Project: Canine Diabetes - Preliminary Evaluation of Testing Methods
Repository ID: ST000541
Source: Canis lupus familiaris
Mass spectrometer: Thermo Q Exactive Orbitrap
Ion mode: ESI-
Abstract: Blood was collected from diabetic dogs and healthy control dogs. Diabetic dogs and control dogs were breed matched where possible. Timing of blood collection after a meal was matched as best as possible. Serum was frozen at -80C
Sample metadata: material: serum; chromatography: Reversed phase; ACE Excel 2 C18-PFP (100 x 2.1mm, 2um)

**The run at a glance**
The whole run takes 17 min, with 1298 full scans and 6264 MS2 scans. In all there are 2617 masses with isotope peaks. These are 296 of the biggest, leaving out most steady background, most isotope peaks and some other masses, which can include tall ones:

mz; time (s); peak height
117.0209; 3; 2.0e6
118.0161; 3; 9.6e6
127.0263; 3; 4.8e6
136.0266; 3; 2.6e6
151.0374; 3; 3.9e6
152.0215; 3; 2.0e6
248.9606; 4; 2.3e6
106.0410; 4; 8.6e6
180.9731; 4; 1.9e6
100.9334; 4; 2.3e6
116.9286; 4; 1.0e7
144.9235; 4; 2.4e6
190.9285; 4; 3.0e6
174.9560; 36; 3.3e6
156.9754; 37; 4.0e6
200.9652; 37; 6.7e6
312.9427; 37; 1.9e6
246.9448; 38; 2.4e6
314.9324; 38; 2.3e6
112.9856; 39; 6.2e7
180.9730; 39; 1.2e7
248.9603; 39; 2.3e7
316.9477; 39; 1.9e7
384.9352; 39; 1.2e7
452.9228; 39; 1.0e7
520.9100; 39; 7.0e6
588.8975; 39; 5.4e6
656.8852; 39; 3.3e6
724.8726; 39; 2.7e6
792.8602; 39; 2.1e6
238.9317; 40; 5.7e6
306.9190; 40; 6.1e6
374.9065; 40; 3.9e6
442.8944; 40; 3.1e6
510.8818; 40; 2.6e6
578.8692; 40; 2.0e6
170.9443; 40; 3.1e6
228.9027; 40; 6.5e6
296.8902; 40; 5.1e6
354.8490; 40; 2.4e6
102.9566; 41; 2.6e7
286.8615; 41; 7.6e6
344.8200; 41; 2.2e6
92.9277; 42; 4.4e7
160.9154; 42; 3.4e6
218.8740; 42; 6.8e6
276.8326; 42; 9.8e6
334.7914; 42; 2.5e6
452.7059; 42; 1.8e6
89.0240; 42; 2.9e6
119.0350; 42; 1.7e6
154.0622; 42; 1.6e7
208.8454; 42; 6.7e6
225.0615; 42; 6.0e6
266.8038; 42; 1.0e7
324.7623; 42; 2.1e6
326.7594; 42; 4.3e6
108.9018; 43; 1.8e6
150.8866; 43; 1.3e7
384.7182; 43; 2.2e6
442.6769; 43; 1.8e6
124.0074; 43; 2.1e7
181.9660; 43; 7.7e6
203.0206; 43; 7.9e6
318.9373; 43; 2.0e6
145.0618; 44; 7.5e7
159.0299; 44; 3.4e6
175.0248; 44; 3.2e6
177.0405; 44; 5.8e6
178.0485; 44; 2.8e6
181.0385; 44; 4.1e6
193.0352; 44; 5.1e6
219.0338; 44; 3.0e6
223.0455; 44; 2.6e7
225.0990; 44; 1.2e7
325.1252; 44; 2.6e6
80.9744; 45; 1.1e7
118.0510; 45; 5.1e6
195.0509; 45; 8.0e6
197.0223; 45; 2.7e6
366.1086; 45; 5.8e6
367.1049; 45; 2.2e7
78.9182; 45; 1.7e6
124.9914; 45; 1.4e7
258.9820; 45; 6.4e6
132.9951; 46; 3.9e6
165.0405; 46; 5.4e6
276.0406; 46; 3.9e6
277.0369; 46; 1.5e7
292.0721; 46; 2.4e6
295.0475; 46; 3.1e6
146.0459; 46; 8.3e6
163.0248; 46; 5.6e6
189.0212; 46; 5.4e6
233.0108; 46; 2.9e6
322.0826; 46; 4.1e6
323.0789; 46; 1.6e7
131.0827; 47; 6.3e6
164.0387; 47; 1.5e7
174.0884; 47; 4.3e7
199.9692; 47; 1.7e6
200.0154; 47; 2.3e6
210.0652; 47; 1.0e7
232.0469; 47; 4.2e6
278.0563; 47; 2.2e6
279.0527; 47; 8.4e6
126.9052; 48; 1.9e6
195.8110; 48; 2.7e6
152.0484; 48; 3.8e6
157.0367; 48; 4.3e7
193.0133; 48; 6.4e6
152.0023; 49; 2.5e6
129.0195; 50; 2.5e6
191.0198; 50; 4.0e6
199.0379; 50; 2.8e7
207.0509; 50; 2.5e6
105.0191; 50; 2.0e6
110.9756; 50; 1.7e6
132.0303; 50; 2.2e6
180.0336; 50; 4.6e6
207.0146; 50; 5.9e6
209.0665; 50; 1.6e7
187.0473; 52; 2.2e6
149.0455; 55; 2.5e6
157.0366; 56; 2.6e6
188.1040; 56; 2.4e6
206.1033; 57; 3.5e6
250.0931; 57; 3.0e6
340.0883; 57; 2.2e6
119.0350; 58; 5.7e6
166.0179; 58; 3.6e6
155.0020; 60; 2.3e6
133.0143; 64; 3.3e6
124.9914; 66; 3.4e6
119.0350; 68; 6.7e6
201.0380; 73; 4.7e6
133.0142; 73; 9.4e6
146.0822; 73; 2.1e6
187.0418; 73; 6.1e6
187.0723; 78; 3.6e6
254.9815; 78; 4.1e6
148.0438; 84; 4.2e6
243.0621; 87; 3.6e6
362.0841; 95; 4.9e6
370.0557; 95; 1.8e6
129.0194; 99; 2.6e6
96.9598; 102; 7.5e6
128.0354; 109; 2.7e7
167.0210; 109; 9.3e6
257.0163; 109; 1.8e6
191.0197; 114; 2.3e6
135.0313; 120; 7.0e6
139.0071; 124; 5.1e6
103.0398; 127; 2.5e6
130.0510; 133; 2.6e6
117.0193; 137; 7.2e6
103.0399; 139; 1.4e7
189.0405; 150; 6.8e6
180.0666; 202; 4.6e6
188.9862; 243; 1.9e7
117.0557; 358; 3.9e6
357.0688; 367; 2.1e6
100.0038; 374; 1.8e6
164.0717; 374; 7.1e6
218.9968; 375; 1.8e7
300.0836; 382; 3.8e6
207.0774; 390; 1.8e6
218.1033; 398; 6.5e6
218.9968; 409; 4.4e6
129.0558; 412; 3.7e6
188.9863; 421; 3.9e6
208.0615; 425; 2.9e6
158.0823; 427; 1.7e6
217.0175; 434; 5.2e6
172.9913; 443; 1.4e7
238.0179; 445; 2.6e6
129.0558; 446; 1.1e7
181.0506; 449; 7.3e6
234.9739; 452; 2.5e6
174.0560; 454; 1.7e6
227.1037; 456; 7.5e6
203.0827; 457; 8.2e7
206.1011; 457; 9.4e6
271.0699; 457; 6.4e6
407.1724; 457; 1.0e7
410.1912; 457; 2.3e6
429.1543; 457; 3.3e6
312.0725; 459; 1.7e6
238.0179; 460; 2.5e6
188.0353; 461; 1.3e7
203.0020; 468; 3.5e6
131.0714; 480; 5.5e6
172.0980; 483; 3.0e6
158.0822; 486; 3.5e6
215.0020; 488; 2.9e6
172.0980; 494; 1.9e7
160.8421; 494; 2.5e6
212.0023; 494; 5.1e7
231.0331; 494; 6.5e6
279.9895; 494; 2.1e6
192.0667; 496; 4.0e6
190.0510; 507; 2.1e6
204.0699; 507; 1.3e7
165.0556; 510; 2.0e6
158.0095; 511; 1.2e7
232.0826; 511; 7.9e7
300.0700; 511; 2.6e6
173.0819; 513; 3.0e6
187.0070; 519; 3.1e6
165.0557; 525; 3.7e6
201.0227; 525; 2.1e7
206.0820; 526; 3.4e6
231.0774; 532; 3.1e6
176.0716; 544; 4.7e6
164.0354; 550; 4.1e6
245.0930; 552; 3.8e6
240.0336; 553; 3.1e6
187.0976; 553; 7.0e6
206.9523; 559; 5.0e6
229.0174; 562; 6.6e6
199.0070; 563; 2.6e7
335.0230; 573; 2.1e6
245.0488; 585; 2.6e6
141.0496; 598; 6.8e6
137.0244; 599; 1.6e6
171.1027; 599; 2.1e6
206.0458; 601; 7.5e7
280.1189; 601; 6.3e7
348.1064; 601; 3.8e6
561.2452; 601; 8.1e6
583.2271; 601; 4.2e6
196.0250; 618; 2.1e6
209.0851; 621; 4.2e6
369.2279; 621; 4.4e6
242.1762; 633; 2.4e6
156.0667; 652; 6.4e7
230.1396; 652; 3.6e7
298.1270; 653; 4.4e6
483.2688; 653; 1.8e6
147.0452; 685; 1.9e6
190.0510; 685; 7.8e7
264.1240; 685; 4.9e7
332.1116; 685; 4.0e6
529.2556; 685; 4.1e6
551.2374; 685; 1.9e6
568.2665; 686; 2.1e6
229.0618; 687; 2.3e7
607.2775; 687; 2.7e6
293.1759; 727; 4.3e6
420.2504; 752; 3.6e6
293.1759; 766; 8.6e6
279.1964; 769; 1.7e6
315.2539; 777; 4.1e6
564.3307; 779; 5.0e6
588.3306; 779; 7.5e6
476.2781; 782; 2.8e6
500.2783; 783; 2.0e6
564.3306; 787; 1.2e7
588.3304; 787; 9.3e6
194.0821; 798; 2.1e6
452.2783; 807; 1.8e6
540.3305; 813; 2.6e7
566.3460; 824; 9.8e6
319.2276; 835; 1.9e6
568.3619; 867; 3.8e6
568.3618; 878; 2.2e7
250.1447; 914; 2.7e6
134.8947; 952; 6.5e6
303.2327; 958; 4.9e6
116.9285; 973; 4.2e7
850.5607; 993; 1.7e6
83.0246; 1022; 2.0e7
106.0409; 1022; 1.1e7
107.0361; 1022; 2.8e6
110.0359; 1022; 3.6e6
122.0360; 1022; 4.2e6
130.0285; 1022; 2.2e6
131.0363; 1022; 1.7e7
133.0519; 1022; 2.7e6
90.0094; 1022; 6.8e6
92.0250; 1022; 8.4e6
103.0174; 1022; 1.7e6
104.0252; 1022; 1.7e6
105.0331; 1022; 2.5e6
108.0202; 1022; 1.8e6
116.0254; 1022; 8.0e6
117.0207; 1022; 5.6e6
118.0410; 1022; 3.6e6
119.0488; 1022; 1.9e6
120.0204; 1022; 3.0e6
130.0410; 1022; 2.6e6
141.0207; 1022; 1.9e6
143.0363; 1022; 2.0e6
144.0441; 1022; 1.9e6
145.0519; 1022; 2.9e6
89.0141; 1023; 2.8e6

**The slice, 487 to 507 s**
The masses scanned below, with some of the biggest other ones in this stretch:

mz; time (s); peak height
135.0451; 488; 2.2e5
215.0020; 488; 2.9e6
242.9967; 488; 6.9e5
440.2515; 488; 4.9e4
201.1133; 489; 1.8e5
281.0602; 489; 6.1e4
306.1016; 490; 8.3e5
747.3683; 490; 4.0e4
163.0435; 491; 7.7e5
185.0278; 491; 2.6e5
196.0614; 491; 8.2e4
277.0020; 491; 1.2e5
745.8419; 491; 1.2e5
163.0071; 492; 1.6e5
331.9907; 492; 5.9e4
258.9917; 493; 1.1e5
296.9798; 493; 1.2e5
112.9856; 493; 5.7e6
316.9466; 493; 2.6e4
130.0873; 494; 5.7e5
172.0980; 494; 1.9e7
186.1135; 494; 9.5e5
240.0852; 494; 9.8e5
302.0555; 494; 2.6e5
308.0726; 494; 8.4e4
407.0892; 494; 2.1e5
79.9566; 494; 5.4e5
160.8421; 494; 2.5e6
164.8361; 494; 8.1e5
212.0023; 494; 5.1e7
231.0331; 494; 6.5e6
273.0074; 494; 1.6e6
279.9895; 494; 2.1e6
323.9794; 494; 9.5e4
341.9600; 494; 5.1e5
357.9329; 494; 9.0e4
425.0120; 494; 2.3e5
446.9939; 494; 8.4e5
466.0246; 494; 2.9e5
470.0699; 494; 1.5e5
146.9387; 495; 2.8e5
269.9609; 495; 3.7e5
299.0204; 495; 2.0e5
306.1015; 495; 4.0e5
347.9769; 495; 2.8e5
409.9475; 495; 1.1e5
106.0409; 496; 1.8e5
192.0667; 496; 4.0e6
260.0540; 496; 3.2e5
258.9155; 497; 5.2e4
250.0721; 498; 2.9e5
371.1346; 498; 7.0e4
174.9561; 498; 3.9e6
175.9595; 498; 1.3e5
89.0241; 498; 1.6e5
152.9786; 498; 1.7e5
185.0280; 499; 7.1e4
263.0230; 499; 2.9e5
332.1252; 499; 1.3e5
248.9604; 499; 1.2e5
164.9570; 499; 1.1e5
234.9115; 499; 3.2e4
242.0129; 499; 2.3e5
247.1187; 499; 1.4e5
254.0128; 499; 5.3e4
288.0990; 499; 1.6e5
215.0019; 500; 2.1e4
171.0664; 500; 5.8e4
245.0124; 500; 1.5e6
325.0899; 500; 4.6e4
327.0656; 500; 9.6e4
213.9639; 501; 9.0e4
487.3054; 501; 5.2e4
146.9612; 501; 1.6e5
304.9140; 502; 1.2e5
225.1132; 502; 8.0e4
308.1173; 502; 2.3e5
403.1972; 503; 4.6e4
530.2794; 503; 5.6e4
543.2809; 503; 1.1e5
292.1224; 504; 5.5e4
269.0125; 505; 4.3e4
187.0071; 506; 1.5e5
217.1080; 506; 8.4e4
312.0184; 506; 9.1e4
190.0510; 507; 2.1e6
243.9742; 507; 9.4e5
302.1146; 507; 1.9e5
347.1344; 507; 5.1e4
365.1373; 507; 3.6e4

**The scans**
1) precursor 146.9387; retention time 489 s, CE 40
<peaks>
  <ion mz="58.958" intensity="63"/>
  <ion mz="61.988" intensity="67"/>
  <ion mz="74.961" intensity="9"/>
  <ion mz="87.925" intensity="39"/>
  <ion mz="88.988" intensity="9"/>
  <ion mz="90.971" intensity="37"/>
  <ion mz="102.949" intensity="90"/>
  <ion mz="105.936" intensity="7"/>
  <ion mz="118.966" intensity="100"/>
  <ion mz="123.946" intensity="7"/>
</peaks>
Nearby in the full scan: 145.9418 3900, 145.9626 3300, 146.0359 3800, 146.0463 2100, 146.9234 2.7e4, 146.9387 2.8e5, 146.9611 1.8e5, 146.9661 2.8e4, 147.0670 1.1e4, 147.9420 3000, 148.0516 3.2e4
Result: Reads as inorganic or metal-containing ion.

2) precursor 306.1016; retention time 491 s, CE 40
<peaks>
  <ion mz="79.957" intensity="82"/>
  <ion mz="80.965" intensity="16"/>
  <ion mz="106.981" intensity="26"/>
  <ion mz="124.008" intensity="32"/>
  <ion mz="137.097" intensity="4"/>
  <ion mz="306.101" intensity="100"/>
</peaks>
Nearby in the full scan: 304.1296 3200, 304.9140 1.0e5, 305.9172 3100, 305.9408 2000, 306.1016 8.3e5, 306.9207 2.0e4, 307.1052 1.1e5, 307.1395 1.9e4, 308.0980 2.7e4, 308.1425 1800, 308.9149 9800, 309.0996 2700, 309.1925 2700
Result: Likely formula C12H21NO6S ([M-H]-, ion C12H20NO6S-).
Annotated peaks: 306.101 C12H20NO6S- precursor | 137.097 C9H13O- | 124.008 C2H6NO3S- | 106.981 C2H3O3S- | 80.965 HO3S-

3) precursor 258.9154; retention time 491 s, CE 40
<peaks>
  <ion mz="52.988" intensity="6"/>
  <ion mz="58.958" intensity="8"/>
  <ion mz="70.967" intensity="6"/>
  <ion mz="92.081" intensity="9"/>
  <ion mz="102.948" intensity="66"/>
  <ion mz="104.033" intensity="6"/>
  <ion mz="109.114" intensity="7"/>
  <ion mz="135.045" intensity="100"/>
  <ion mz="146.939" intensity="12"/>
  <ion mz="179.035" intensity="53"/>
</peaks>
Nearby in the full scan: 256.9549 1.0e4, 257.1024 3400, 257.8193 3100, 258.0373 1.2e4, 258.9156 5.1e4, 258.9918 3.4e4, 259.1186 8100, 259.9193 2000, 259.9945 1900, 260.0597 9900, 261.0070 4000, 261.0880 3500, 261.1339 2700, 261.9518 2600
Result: Reads as inorganic or metal-containing ion. A better scan would help confirm this.

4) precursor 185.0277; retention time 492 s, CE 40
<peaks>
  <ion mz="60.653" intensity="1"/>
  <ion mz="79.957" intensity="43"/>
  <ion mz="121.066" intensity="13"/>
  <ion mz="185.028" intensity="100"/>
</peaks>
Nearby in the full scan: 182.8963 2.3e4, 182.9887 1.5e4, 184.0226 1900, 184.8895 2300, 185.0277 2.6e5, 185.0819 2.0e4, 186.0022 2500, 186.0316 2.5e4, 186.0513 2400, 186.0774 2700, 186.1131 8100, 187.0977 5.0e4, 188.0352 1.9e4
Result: Tentative composition C8H9O3S-. This ion alone may not settle the call.
Annotated peaks: 185.028 C8H9O3S- precursor | 121.066 C8H9O- (O2S lost)

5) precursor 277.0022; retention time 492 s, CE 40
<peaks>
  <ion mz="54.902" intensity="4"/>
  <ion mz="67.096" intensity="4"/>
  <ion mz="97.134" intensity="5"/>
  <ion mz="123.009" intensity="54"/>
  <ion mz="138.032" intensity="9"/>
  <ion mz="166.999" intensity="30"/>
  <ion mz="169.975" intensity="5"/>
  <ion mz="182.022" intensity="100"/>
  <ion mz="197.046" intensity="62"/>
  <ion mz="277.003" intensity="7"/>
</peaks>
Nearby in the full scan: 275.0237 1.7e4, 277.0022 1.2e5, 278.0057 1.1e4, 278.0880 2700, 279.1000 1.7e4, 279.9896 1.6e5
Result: Composition C9H9O8S-; not identified further. Class: Benzene and substituted derivatives.
Annotated peaks: 277.003 C9H9O8S- precursor | 197.046 C9H9O5- (SO3 lost) | 182.022 C8H6O5-•

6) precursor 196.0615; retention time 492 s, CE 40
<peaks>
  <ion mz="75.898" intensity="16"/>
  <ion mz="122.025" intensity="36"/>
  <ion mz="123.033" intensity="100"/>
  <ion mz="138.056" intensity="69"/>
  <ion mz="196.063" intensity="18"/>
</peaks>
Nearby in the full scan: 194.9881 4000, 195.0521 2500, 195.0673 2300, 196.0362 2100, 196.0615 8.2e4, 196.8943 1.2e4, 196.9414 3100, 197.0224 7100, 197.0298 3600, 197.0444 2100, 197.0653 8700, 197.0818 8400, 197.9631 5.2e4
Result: Composition C9H10NO4-; not identified further.
Annotated peaks: 196.063 C9H10NO4- precursor | 138.056 C7H8NO2- (C2H2O2 lost) | 123.033 C6H5NO2-• | 122.025 C6H4NO2- (C3H6O2 lost)

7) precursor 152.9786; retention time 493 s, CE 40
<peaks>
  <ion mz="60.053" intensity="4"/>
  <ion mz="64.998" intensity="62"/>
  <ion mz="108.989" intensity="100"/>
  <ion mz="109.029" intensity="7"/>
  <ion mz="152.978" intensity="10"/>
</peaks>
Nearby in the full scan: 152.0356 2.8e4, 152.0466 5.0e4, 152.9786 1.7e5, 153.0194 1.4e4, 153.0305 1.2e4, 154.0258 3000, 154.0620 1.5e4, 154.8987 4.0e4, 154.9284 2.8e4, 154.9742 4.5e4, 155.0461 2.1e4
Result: Reads as inorganic or metal-containing ion. A better scan would help confirm this.

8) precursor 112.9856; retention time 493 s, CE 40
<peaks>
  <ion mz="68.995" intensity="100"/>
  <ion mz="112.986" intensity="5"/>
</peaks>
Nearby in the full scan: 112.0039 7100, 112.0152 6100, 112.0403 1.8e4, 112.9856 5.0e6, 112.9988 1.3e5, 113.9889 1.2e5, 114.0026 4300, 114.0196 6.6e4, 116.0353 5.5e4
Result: [M-H]- of C2HF3O2, probably Trifluoroacetic acid, O=C(O)C(F)(F)F. Class: Carboxylic acids and derivatives. A better scan would help confirm this.
Chance of each structure for C2HF3O2 [M-H]-: Trifluoroacetic acid, O=C(O)C(F)(F)F, p=0.77 | none of these, p=0.23
Annotated peaks: 112.986 C2F3O2- precursor | 68.995 CF3- (CO2 lost)

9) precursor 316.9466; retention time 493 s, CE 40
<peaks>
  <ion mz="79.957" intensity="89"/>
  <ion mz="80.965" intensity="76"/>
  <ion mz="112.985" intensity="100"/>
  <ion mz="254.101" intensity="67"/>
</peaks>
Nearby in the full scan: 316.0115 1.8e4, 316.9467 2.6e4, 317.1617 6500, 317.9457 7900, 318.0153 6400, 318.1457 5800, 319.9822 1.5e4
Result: Reads as inorganic or metal-containing ion.

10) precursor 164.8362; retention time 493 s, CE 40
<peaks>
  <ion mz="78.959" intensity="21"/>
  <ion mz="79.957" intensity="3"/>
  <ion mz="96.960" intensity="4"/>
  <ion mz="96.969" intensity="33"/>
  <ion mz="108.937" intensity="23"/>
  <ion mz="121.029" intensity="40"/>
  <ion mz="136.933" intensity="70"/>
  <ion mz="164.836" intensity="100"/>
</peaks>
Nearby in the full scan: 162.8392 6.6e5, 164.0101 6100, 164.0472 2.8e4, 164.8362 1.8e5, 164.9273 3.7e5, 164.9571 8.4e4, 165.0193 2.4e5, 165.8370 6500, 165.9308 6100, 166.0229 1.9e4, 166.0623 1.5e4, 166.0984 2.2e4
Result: Reads as inorganic or metal-containing ion. The spectrum may be mixed.

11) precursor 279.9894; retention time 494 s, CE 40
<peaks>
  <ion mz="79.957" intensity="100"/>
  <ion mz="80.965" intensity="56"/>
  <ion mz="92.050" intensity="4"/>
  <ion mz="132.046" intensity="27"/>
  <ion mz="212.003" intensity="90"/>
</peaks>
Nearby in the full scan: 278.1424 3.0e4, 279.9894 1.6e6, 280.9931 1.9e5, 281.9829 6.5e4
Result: Tentatively Indoxyl sulfate, O=S(=O)(O)Oc1c[nH]c2ccccc12 (C8H7NO4S, [M-H+HCOONa]-). This ion alone may not settle the call.
Annotated peaks: 212.003 C8H6NO4S- (CHNaO2 lost) | 132.046 C8H6NO- | 92.050 C6H6N- | 80.965 HO3S-

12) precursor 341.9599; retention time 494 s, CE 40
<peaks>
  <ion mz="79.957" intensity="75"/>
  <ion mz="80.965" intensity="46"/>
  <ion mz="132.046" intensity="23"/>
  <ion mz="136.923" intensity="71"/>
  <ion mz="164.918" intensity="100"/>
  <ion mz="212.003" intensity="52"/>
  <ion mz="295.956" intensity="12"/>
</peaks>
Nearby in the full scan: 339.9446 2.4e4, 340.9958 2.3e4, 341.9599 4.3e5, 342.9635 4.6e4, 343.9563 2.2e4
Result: Reads as inorganic or metal-containing ion.

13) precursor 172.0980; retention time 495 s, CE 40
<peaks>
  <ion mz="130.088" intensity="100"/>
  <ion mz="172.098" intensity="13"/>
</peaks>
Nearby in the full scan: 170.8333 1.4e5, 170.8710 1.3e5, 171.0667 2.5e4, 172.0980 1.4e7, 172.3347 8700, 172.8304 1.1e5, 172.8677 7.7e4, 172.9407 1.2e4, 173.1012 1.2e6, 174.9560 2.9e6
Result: Tentatively N-acetyl-l-leucine, CC(=O)NC(CC(C)C)C(=O)O or a related isomer (C8H15NO3, [M-H]-). Class: Carboxylic acids and derivatives.
Annotated peaks: 172.098 C8H14NO3- precursor | 130.088 C6H12NO2- (C2H2O lost)

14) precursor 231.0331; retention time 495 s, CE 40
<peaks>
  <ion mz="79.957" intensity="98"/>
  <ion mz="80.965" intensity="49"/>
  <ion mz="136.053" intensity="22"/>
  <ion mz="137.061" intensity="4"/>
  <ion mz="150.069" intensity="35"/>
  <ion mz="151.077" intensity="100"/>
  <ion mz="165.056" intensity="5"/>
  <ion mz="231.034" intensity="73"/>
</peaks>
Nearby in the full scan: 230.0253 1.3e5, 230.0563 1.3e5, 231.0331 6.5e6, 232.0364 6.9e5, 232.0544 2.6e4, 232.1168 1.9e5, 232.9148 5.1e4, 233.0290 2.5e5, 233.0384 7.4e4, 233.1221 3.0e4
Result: Composition C9H11O5S-; not identified further.
Annotated peaks: 231.034 C9H11O5S- precursor | 165.056 C9H9O3- (H2O2S lost) | 151.077 C9H11O2- (SO3 lost) | 150.069 C9H10O2-• | 136.053 C8H8O2-• | 80.965 HO3S-

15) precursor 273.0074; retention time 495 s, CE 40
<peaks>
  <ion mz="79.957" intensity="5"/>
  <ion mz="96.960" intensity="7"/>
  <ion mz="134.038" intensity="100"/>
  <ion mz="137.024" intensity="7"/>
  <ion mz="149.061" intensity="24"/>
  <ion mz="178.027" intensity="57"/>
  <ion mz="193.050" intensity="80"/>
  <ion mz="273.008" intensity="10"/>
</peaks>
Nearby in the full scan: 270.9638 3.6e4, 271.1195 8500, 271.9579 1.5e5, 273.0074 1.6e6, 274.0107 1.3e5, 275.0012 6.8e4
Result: Tentatively ferulic acid 4-sulfate, COc1cc(C=CC(=O)O)ccc1OS(=O)(=O)O (C10H10O7S, [M-H]-). Class: Cinnamic acids and derivatives.
Chance of each structure for C10H10O7S [M-H]-: ferulic acid 4-sulfate, COc1cc(C=CC(=O)O)ccc1OS(=O)(=O)O, p=0.56 | Isoferulic acid 3-sulfate, COc1ccc(C=CC(=O)O)cc1OS(=O)(=O)O, p=0.09 | none of these, p=0.35
Annotated peaks: 273.008 C10H9O7S- precursor | 193.050 C10H9O4- (SO3 lost) | 178.027 C9H6O4-• | 149.061 C9H9O2- | 137.024 C7H5O3- | 134.038 C8H6O2-• | 96.960 HO4S-

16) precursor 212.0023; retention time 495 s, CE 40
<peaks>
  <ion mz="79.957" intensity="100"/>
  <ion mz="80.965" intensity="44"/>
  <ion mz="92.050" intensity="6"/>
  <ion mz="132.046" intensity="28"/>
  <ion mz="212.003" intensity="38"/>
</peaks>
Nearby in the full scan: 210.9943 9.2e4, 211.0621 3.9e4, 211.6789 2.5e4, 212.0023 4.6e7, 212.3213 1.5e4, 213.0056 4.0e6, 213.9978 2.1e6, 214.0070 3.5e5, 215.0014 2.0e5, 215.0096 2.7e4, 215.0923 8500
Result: Elutes with scan 11, and together they fit one molecule, C8H7NO4S, as [M-H+HCOONa]- there and [M-H]- here. Tentatively Indoxyl sulfate, O=S(=O)(O)Oc1c[nH]c2ccccc12 (C8H7NO4S, [M-H]-). Class: Organic sulfuric acids and derivatives.
Chance of each structure for C8H7NO4S [M-H]-: Indoxyl sulfate, O=S(=O)(O)Oc1c[nH]c2ccccc12, p=0.65 | O=S(=O)(O)Oc1ccc2[nH]ccc2c1 (in silico), p=0.03 | none of these, p=0.32
Annotated peaks: 212.003 C8H6NO4S- precursor | 132.046 C8H6NO- (SO3 lost) | 92.050 C6H6N- | 80.965 HO3S-

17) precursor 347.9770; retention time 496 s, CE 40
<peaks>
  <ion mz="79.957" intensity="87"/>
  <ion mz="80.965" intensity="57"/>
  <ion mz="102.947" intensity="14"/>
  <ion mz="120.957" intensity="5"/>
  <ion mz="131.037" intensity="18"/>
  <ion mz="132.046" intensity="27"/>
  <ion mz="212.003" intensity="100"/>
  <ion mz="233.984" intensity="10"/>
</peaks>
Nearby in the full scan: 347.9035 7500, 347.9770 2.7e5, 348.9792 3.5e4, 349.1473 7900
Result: Candidate ion formulas, none certain: C10H7FN3O6S2-, score 0.12.

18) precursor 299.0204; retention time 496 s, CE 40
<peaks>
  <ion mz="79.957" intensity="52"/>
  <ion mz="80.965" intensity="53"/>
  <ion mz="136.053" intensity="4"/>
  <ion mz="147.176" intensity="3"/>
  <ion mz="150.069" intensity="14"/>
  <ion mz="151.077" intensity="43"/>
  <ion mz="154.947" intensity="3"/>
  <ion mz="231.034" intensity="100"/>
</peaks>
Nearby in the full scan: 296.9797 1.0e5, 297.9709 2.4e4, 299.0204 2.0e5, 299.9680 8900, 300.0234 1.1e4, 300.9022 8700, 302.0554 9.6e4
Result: Likely formula C9H12O5S ([M-H+HCOONa]-, ion C10H12NaO7S-). This ion alone may not settle the call.
Annotated peaks: 231.034 C9H11O5S- (CHNaO2 lost) | 151.077 C9H11O2- | 150.069 C9H10O2-• | 80.965 HO3S-

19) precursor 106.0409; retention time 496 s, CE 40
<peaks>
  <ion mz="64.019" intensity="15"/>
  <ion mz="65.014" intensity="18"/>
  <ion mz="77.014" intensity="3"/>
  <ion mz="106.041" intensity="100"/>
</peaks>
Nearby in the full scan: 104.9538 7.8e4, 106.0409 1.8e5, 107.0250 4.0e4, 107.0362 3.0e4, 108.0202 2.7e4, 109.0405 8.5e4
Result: Likely formula C5H5N3 ([M-H]-, ion C5H4N3-). A better scan would help confirm this.
Annotated peaks: 106.041 C5H4N3- precursor | 77.014 C4HN2- (CH3N lost) | 65.014 C3HN2- (C2H3N lost) | 64.019 C4H2N- (CH2N2 lost)

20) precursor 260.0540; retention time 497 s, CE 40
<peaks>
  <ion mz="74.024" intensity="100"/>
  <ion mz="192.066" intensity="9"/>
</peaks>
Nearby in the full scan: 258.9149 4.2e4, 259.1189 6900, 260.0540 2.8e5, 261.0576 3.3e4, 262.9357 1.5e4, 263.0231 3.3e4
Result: Tentatively Phenylacetylglycine, O=C(O)CNC(=O)Cc1ccccc1 (C10H11NO3, [M-H+HCOONa]-). This ion alone may not settle the call.
Annotated peaks: 192.066 C10H10NO3- (CHNaO2 lost) | 74.024 C2H4NO2-

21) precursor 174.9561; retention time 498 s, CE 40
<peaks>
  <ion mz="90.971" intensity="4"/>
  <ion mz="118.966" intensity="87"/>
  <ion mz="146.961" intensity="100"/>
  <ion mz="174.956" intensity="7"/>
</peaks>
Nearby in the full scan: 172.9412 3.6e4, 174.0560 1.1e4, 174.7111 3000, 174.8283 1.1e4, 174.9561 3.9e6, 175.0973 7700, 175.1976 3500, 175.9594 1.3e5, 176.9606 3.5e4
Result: Reads as calcium adduct ion (CaC3H3O6-).

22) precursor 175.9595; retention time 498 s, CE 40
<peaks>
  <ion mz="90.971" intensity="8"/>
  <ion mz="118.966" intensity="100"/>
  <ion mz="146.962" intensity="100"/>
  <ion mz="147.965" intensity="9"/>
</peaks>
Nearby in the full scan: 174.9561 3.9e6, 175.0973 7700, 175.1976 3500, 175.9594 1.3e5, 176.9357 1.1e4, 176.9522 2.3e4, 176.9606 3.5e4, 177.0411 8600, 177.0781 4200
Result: Reads as inorganic or metal-containing ion.

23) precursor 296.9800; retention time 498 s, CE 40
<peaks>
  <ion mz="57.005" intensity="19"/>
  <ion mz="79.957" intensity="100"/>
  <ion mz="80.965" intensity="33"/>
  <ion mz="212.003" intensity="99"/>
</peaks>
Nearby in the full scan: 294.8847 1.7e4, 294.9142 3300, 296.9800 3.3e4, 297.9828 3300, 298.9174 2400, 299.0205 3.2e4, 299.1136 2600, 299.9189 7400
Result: Reads as inorganic or metal-containing ion.

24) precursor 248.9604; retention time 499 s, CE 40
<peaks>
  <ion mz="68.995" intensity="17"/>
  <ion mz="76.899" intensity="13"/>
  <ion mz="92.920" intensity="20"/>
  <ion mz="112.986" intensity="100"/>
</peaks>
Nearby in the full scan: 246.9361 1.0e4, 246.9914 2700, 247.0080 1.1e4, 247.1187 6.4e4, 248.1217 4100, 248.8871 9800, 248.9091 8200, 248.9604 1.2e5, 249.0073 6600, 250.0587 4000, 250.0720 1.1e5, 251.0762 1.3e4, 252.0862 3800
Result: Reads as inorganic or metal-containing ion.

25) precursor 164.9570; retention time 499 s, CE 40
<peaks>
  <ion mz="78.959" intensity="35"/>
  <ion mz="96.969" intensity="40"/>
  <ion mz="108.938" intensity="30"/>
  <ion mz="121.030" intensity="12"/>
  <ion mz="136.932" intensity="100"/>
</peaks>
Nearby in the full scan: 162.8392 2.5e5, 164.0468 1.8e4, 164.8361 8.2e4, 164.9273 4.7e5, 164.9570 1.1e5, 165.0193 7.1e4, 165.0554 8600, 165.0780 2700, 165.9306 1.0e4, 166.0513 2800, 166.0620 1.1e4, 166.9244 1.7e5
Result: Reads as inorganic or metal-containing ion. The spectrum may be mixed.

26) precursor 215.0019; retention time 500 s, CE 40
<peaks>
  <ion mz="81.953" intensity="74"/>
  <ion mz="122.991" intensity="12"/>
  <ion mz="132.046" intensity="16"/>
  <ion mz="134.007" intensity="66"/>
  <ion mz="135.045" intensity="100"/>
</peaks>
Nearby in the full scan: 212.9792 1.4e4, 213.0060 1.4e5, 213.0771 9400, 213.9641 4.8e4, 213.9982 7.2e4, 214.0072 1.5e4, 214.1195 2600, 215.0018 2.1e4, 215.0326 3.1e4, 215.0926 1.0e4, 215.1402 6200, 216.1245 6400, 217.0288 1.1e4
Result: Tentative composition C8H7O5S-. Some main peaks are unassigned, so the spectrum may be mixed. The spectrum may be mixed.

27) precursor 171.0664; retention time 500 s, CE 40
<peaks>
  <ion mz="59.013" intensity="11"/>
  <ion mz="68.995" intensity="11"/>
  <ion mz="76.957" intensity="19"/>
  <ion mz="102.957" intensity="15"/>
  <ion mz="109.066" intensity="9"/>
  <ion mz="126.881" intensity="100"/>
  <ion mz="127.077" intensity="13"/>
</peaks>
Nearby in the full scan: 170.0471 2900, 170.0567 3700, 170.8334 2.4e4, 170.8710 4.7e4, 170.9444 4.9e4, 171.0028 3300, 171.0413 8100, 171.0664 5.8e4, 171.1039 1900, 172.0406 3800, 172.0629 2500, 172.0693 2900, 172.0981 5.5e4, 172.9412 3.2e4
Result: Tentative composition C8H11O4-. The call may need more than this one scan. Some main peaks are unassigned, so the spectrum may be mixed. The spectrum may be mixed.

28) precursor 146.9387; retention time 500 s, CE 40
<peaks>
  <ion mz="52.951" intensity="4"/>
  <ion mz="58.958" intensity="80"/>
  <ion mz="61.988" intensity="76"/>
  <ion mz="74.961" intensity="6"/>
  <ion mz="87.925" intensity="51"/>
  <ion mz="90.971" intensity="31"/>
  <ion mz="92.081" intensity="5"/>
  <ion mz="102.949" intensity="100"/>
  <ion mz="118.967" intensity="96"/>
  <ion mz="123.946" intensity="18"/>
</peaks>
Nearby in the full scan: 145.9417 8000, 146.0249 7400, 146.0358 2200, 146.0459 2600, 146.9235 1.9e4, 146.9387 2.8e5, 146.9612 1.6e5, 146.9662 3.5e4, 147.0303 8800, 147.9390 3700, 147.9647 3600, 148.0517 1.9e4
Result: Reads as inorganic or metal-containing ion.

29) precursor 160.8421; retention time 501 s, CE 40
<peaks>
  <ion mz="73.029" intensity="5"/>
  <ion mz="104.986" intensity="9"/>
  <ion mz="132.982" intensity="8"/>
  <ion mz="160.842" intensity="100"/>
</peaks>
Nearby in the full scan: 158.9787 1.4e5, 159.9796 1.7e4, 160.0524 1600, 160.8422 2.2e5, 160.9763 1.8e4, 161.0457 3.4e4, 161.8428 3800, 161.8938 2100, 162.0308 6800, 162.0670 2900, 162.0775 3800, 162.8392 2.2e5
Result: Reads as inorganic or metal-containing ion.

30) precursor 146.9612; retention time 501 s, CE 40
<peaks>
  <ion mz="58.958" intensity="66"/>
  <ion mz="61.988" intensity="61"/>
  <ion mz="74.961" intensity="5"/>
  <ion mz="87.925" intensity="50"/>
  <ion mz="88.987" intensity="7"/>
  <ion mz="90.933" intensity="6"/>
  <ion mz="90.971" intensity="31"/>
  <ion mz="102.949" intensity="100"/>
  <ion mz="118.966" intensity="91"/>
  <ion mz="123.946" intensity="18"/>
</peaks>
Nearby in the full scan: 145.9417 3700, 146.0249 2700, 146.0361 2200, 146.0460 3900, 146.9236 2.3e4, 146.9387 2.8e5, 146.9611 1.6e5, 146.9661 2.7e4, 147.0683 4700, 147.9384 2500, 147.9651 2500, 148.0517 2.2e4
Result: Reads as inorganic or metal-containing ion. The spectrum may be mixed.

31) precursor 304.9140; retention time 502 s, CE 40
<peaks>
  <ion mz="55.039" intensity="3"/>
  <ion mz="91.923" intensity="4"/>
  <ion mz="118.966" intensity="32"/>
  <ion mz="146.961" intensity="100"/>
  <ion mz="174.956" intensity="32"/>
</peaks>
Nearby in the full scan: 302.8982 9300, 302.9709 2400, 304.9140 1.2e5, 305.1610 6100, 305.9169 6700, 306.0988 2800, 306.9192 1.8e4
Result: Reads as inorganic or metal-containing ion. A better scan would help confirm this.

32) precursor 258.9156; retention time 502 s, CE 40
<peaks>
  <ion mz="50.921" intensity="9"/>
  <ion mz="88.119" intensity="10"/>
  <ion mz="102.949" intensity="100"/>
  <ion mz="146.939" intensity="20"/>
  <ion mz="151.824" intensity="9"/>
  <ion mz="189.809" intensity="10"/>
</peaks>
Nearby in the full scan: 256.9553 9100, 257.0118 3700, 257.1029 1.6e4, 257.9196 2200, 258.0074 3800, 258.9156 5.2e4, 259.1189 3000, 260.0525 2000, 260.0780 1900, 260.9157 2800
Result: Reads as inorganic or metal-containing ion.

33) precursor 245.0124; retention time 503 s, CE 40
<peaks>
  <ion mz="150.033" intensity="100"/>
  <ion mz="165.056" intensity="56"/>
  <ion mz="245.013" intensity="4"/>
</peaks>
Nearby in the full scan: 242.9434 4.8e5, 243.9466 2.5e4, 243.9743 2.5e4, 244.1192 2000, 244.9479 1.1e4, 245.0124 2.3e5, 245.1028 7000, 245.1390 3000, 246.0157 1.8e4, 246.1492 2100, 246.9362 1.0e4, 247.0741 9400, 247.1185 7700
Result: Likely formula C9H10O6S ([M-H]-, ion C9H9O6S-).
Chance of each structure for C9H10O6S [M-H]-: COc1cc(C(C)=O)ccc1OS(=O)(=O)O (in silico), p=0.13 | Paeonol sulfate, COc1ccc(C(C)=O)c(OS(=O)(=O)O)c1, p=0.05 | none of these, p=0.82
Annotated peaks: 245.013 C9H9O6S- precursor | 165.056 C9H9O3- (SO3 lost) | 150.033 C8H6O3-•

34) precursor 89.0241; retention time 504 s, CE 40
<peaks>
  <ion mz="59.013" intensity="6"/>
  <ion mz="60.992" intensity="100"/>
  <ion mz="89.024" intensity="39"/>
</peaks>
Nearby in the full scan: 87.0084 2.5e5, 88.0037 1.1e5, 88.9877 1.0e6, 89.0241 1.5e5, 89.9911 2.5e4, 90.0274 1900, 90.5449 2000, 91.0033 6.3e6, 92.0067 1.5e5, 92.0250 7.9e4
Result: Tentative composition C3H5O3-. The spectrum may be mixed.
Chance of each structure for C3H6O3 [M-H]-: monoethyl carbonate, CCOC(=O)O, p=0.24 | oxetane-2,2-diol, OC1(O)CCO1, p=0.05 | 3-hydroxypropionic acid, O=C(O)CCO, p=0.04 | prop-2-ene-1,1,1-triol, C=CC(O)(O)O, p=0.04 | none of these, p=0.63
Annotated peaks: 89.024 C3H5O3- precursor | 60.992 CHO3- (C2H4 lost) | 59.013 C2H3O2- (CH2O lost)

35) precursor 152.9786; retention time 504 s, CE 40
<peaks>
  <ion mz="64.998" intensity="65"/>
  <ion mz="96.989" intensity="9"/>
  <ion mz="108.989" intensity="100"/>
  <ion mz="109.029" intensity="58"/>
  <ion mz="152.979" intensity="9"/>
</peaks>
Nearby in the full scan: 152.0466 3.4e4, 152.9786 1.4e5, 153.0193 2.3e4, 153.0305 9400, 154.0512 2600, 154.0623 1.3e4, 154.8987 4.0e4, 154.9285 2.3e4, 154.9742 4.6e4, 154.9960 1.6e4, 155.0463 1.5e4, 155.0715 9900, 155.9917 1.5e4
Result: Reads as inorganic or metal-containing ion. A better scan would help confirm this.

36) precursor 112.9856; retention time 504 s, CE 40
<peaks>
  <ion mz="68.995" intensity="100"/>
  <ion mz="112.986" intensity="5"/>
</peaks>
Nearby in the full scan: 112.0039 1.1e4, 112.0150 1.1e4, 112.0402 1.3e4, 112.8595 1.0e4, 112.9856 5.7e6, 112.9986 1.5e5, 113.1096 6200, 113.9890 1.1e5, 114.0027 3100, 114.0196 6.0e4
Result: [M-H]- of C2HF3O2, probably Trifluoroacetic acid, O=C(O)C(F)(F)F. Class: Carboxylic acids and derivatives.
Chance of each structure for C2HF3O2 [M-H]-: Trifluoroacetic acid, O=C(O)C(F)(F)F, p=0.81 | none of these, p=0.19
Annotated peaks: 112.986 C2F3O2- precursor | 68.995 CF3- (CO2 lost)

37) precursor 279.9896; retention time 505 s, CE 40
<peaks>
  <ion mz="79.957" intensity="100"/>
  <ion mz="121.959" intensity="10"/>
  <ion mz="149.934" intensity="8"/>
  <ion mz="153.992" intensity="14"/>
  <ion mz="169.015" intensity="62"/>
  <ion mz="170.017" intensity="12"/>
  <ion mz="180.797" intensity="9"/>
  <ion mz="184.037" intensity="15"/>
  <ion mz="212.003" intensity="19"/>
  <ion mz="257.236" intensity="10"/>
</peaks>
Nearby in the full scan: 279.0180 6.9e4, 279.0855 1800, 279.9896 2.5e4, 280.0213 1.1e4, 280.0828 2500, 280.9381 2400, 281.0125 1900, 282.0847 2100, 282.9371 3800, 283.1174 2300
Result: Tentatively Indoxyl sulfate, O=S(=O)(O)Oc1c[nH]c2ccccc12 (C8H7NO4S, [M-H+HCOONa]-). This ion alone may not settle the call.
Annotated peaks: 212.003 C8H6NO4S- (CHNaO2 lost) | 184.037 C9H7NNaO2- (O4S lost) | 169.015 C7H5O5-

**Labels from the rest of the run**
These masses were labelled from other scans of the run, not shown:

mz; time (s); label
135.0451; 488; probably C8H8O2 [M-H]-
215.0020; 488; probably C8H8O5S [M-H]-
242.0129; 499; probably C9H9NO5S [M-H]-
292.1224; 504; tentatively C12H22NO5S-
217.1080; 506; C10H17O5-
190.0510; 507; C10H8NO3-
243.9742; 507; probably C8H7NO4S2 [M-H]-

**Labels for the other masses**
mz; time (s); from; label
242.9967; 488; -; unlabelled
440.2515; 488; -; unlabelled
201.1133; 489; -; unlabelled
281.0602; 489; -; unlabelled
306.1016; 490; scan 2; probably C12H21NO6S [M-H]-
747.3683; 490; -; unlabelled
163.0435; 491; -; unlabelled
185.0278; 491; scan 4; tentatively C8H9O3S-
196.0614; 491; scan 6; C9H10NO4-
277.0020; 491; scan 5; C9H9O8S-
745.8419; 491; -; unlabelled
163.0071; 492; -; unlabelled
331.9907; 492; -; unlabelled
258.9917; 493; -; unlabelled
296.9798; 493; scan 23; probably an inorganic or metal-containing ion
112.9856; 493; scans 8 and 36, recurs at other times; likely Trifluoroacetic acid, C2HF3O2 [M-H]-, usually a lab contaminant (perhaps background, or a peak's tail)
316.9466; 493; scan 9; probably an inorganic or metal-containing ion
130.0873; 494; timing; probably an in-source fragment of the molecule that gives 172.0980 (tentatively N-acetyl-l-leucine or an isomer)
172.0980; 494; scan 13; tentatively N-acetyl-l-leucine or an isomer, C8H15NO3 [M-H]-
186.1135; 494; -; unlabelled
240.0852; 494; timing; probably [M-H+HCOONa]- of the molecule that gives 172.0980 (tentatively N-acetyl-l-leucine or an isomer)
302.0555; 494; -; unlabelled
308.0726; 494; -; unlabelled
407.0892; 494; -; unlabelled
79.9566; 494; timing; probably an in-source fragment of the molecule that gives 212.0023 (tentatively Indoxyl sulfate)
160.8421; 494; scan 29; probably an inorganic or metal-containing ion
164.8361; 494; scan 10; probably an inorganic or metal-containing ion
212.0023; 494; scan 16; tentatively Indoxyl sulfate, C8H7NO4S [M-H]-
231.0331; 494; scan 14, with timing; probably [M-H]- of the molecule that gives 299.0204 (C9H12O5S)
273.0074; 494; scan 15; tentatively ferulic acid 4-sulfate, C10H10O7S [M-H]-
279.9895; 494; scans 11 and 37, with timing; probably [M-H+HCOONa]- of the molecule that gives 212.0023 (tentatively Indoxyl sulfate)
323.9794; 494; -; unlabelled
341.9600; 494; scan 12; probably an inorganic or metal-containing ion
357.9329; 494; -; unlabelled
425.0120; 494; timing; probably [2M-H]- of the molecule that gives 212.0023 (tentatively Indoxyl sulfate)
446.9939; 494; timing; probably [2M+Na-2H]- of the molecule that gives 212.0023 (tentatively Indoxyl sulfate)
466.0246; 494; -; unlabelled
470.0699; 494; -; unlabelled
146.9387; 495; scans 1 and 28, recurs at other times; probably an inorganic or metal-containing ion (perhaps background, or a peak's tail)
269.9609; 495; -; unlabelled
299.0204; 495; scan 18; probably C9H12O5S [M-H+HCOONa]-
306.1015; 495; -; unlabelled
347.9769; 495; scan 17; unlabelled
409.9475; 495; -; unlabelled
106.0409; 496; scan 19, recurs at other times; probably C5H5N3 [M-H]- (perhaps background, or a peak's tail)
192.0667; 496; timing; probably [M-H]- of the molecule that gives 260.0540 (tentatively Phenylacetylglycine)
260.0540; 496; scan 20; tentatively Phenylacetylglycine, C10H11NO3 [M-H+HCOONa]-
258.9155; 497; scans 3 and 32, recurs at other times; probably an inorganic or metal-containing ion (perhaps background, or a peak's tail)
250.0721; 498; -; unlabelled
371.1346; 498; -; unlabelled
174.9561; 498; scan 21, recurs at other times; probably a calcium adduct ion (perhaps background, or a peak's tail)
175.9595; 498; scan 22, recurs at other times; probably an inorganic or metal-containing ion (perhaps background, or a peak's tail)
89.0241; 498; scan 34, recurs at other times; tentatively C3H5O3- (the spectrum may be mixed) (perhaps background, or a peak's tail)
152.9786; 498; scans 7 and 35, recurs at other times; probably an inorganic or metal-containing ion (perhaps background, or a peak's tail)
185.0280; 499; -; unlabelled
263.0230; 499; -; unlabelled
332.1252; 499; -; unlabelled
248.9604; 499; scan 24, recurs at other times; probably an inorganic or metal-containing ion (perhaps background, or a peak's tail)
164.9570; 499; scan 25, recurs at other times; probably an inorganic or metal-containing ion (perhaps background, or a peak's tail)
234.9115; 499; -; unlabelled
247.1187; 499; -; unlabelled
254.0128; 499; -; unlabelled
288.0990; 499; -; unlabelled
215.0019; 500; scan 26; tentatively C8H7O5S- (the spectrum may be mixed)
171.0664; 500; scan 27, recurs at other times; tentatively C8H11O4- (the spectrum may be mixed) (perhaps background, or a peak's tail)
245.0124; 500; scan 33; probably C9H10O6S [M-H]-
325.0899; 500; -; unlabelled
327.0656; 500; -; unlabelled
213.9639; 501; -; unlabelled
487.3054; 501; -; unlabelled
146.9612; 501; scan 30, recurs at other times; probably an inorganic or metal-containing ion (perhaps background, or a peak's tail)
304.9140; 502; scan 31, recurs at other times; probably an inorganic or metal-containing ion (perhaps background, or a peak's tail)
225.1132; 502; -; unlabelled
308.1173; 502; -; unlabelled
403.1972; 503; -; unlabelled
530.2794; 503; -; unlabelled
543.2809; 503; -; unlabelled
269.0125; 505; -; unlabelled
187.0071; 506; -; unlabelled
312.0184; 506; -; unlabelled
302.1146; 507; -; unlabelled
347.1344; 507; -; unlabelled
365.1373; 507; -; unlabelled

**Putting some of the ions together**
- At 494 s, 3 masses probably come from one molecule, tentatively N-acetyl-l-leucine or an isomer (C8H15NO3): 172.0980 [M-H]-, 240.0852 [M-H+HCOONa]- and 130.0873 fragment.
- At 494 s, 5 masses probably come from one molecule, tentatively Indoxyl sulfate (C8H7NO4S): 212.0023 [M-H]-, 279.9895 [M-H+HCOONa]-, 425.0120 [2M-H]-, 446.9939 [2M+Na-2H]- and 79.9566 fragment.
- At 495 s, 2 masses probably come from one molecule, C9H12O5S: 299.0204 [M-H+HCOONa]- and 231.0331 [M-H]-.
- At 496 s, 2 masses probably come from one molecule, tentatively Phenylacetylglycine (C10H11NO3): 260.0540 [M-H+HCOONa]- and 192.0667 [M-H]-.